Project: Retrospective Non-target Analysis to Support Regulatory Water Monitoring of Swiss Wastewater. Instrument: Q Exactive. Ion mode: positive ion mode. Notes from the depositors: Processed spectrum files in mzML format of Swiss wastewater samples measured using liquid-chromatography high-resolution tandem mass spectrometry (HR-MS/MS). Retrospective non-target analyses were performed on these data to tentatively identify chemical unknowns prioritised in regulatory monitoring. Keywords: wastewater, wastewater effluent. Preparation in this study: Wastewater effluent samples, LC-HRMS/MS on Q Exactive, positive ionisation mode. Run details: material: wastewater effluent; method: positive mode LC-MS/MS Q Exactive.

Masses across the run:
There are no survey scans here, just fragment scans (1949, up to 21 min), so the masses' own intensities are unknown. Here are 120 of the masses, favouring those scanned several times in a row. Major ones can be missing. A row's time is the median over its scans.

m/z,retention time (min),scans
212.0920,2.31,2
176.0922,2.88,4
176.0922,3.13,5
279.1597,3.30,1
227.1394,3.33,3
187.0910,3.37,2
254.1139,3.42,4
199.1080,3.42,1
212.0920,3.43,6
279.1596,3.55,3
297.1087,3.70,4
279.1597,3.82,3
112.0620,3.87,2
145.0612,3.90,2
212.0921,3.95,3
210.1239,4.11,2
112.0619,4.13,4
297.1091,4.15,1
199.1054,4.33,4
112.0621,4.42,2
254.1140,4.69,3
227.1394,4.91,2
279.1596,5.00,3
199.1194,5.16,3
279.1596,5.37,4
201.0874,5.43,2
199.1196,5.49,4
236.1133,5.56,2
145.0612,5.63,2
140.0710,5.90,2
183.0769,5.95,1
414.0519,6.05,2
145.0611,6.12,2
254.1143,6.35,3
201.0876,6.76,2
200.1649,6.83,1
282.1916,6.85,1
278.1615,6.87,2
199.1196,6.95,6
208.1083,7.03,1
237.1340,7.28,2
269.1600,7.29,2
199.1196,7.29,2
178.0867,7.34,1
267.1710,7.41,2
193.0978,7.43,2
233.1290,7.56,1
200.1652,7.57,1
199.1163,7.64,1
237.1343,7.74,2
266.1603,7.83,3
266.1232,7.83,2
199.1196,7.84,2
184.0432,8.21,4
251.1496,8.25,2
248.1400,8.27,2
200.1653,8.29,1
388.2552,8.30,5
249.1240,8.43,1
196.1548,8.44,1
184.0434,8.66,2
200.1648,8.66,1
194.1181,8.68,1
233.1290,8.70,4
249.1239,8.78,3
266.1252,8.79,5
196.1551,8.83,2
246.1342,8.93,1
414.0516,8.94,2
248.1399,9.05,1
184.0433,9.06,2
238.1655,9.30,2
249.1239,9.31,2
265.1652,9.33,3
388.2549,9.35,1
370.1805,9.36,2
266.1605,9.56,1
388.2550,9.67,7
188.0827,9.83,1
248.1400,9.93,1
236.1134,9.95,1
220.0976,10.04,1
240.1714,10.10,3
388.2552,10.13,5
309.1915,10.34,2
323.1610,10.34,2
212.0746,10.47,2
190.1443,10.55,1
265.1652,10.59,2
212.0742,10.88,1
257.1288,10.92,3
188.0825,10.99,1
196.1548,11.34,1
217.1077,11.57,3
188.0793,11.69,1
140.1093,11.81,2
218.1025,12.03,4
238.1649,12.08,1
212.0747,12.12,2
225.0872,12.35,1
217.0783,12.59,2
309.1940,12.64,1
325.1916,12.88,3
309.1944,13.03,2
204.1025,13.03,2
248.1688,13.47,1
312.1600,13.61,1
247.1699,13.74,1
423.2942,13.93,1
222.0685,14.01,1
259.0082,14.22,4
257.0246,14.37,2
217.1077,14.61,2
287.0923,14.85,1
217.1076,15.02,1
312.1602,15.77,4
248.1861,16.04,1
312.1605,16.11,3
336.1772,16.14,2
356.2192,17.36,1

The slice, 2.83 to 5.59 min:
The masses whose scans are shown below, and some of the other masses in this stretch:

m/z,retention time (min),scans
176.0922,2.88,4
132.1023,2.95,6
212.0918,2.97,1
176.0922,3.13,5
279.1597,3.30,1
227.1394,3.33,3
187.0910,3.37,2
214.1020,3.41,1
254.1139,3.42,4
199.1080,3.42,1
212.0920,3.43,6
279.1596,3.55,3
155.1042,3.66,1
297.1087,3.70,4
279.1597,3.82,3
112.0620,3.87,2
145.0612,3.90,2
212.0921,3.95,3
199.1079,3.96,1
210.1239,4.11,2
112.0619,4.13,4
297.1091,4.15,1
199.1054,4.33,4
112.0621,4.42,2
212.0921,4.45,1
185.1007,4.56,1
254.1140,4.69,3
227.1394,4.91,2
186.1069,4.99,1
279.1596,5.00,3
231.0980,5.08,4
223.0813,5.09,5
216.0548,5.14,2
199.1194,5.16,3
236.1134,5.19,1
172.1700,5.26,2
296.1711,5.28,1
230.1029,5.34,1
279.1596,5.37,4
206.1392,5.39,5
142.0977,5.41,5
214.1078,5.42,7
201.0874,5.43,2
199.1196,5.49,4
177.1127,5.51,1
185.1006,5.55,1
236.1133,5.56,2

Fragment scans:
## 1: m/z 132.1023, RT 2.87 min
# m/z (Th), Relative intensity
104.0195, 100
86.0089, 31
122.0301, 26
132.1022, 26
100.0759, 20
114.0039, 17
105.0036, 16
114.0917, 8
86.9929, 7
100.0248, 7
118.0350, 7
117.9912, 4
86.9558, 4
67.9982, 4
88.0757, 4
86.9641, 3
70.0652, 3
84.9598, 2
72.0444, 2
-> C6H14NO2+; most likely C6H13NO2 as [M+H]+. No structure assigned. Much of the strong signal is not assigned to this ion.

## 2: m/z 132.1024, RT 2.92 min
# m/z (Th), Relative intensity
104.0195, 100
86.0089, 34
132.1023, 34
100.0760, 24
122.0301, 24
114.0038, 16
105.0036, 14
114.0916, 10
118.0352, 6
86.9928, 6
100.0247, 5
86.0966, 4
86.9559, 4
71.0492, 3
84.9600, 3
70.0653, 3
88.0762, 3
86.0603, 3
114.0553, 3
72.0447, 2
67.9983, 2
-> C6H14NO2+; most likely C6H13NO2 as [M+H]+. No structure assigned. Much of the strong signal is not assigned to this ion.

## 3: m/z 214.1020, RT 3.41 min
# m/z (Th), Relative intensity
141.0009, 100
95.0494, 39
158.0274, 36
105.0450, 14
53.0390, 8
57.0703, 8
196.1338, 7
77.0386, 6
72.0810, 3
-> By mass alone: 95.0494 C6H7O+, 77.0386 C6H5+, 57.0703 C4H9+, 53.0390 C4H5+.

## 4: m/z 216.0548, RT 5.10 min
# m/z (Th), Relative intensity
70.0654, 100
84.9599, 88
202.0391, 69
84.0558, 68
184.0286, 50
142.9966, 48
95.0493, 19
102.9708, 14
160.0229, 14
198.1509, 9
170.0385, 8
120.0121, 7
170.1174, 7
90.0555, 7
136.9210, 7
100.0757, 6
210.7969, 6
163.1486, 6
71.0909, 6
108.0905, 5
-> Mass differences fit CH4O to 184.0286. By mass alone: 100.0757 C5H10NO+, 95.0493 C6H7O+, 90.0555 C3H8NO2+, 84.0558 C3H6N3+, 70.0654 C4H8N+.

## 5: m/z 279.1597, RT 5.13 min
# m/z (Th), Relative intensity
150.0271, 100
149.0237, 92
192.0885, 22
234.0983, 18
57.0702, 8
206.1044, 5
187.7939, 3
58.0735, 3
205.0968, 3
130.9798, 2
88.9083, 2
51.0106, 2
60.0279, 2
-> Composition C16H23O4+; not identified further. Much of the strong signal is not assigned to this ion.

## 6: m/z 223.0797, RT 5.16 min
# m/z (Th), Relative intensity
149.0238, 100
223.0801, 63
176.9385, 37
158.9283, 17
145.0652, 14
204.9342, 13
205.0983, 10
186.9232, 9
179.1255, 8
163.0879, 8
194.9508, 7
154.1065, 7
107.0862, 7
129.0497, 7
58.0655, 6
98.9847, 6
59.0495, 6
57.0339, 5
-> By mass alone: 107.0862 C8H11+, 59.0495 C3H7O+, 58.0655 C3H8N+, 57.0339 C3H5O+.

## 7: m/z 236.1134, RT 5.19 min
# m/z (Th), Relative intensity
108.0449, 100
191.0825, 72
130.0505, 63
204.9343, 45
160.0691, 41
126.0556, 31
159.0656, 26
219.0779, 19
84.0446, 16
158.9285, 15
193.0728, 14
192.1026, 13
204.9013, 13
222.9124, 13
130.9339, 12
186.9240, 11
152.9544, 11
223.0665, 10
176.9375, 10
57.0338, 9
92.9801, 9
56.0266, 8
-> By mass alone: 159.0656 C7H11O4+, 130.0505 C5H8NO3+, 84.0446 C4H6NO+, 57.0338 C3H5O+.

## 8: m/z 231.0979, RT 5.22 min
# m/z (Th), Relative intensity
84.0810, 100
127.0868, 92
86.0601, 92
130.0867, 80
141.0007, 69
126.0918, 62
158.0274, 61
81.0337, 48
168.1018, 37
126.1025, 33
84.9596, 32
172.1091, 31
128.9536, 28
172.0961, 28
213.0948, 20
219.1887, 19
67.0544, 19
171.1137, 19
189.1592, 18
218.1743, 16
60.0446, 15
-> Composition C9H15N2O5+; not identified further. A better scan would help confirm this. (p = 0.93).
Peak assignments: m/z 130.0867 C6H12NO2+; m/z 127.0868 C6H11N2O+; m/z 126.0918 C7H12NO+; m/z 86.0601 C4H8NO+; m/z 84.0810 C5H10N+; m/z 81.0337 C5H5O+; m/z 67.0544 C5H7+; m/z 60.0446 C2H6NO+

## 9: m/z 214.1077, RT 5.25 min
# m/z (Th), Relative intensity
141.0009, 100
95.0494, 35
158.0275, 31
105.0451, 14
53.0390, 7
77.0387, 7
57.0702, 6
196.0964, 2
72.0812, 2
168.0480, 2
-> By mass alone: 105.0451 C6H5N2+, 95.0494 C6H7O+, 77.0387 C6H5+, 57.0702 C4H9+, 53.0390 C4H5+.

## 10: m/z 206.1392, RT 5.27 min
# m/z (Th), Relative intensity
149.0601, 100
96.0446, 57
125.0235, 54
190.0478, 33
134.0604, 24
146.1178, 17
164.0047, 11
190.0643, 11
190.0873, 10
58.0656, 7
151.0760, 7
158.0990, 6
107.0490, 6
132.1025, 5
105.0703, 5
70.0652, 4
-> Ion formula probably C9H20NO4+. Much of the strong signal is not assigned to this ion.

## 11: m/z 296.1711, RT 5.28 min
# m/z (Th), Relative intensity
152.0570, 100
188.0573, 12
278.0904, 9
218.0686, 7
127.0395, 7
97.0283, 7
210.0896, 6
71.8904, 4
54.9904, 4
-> Ion formula probably C12H26NO7+. A better scan would help confirm this. Much of the strong signal is not assigned to this ion.

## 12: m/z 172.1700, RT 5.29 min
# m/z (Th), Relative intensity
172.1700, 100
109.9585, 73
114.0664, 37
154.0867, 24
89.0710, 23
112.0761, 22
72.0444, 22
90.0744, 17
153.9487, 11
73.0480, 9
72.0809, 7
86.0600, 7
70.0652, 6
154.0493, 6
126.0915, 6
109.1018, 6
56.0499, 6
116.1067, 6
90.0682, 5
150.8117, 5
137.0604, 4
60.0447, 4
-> Ion formula probably C10H22NO+. A better scan would help confirm this.

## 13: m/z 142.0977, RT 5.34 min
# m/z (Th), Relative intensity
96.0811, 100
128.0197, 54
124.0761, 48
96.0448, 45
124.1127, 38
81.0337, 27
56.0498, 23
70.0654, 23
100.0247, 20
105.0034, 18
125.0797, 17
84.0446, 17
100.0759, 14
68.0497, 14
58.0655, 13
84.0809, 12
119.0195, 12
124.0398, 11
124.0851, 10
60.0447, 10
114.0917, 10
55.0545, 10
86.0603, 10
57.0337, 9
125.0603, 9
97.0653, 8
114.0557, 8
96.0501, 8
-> Composition C6H12N3O+; not identified further. May be an in-source fragment.

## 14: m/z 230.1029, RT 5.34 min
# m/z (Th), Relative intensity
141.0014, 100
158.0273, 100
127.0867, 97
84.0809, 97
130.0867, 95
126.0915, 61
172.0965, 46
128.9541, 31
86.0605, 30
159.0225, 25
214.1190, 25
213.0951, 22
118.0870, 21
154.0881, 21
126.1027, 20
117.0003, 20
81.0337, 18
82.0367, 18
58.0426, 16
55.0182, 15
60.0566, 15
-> Ion formula probably C10H16NO5+. Much of the strong signal is not assigned to this ion.

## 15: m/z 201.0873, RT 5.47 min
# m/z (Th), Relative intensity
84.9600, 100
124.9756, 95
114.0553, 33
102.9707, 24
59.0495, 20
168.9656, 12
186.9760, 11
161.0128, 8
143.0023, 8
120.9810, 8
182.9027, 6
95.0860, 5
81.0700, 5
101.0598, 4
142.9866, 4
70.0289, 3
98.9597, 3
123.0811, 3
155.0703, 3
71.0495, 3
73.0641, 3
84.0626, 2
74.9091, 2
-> Composition C8H13N2O4+; not identified further. A better scan would help confirm this. Much of the strong signal is not assigned to this ion.

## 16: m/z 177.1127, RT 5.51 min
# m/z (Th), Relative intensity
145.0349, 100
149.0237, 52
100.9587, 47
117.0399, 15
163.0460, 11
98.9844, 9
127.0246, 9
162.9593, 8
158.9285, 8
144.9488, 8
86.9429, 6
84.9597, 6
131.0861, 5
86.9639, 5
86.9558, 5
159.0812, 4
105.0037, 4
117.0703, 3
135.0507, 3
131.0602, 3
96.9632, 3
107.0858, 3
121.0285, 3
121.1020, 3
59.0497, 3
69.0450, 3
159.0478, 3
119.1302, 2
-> Ion formula probably C8H17O4+. This spectrum alone may not be enough to confirm it. Much of the strong signal is not assigned to this ion.

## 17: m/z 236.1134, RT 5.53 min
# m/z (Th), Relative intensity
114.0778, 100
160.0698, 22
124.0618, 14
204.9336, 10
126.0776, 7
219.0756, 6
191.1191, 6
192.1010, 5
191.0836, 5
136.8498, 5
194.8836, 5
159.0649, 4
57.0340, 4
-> Ion formula probably C9H18NO6+. This spectrum alone may not be enough to confirm it. Much of the strong signal is not assigned to this ion.

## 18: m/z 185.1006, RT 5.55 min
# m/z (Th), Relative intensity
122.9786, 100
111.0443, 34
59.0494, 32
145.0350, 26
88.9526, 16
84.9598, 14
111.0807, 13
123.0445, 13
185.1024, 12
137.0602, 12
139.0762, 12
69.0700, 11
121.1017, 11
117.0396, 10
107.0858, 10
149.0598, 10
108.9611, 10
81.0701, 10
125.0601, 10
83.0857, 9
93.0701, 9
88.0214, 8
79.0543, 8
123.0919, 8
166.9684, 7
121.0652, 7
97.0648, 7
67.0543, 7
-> Ion formula probably C9H14NO3+. The selected precursor is its M+1 isotope peak.

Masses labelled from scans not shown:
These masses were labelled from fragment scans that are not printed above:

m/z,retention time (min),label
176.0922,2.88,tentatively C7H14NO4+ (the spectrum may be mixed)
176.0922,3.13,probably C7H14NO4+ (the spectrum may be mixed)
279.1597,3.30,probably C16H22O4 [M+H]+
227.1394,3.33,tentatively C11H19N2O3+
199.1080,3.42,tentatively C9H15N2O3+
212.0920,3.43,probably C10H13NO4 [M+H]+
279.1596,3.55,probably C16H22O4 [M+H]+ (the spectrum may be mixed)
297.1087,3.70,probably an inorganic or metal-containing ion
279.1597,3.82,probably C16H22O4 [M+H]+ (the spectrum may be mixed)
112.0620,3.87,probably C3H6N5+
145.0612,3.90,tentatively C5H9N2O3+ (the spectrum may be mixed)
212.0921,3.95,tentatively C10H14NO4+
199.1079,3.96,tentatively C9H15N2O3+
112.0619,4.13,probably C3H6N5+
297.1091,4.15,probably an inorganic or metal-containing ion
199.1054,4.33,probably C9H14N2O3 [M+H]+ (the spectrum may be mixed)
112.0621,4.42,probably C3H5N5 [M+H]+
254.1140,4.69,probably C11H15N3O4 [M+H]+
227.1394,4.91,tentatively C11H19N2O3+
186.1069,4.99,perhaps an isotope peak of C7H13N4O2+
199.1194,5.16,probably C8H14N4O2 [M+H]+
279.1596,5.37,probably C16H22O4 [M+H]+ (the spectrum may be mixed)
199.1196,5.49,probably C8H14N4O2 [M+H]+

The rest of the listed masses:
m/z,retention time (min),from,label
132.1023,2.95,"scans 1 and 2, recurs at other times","probably C6H13NO2 [M+H]+ (the spectrum may be mixed) (perhaps background, or a peak's tail)"
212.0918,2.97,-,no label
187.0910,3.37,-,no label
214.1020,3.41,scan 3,no label
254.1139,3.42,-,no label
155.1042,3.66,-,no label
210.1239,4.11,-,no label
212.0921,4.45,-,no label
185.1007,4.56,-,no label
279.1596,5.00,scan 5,probably C16H23O4+ (the spectrum may be mixed)
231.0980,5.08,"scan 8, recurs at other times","probably C9H15N2O5+ (perhaps background, or a peak's tail)"
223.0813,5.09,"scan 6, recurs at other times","no label (perhaps background, or a peak's tail)"
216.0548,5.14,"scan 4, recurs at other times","no label (perhaps background, or a peak's tail)"
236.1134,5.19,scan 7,no label
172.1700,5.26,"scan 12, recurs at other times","tentatively C10H22NO+ (perhaps background, or a peak's tail)"
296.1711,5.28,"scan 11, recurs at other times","tentatively C12H26NO7+ (the spectrum may be mixed) (perhaps background, or a peak's tail)"
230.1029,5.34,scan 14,tentatively C10H16NO5+ (the spectrum may be mixed)
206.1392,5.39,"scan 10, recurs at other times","tentatively C9H20NO4+ (the spectrum may be mixed) (perhaps background, or a peak's tail)"
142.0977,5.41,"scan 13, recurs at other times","probably C6H12N3O+ (perhaps background, or a peak's tail)"
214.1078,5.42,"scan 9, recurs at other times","no label (perhaps background, or a peak's tail)"
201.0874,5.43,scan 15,probably C8H13N2O4+ (the spectrum may be mixed)
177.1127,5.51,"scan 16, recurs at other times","tentatively C8H17O4+ (the spectrum may be mixed) (perhaps background, or a peak's tail)"
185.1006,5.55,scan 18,perhaps an isotope peak of C9H14NO3+
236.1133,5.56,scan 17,tentatively C9H18NO6+ (the spectrum may be mixed)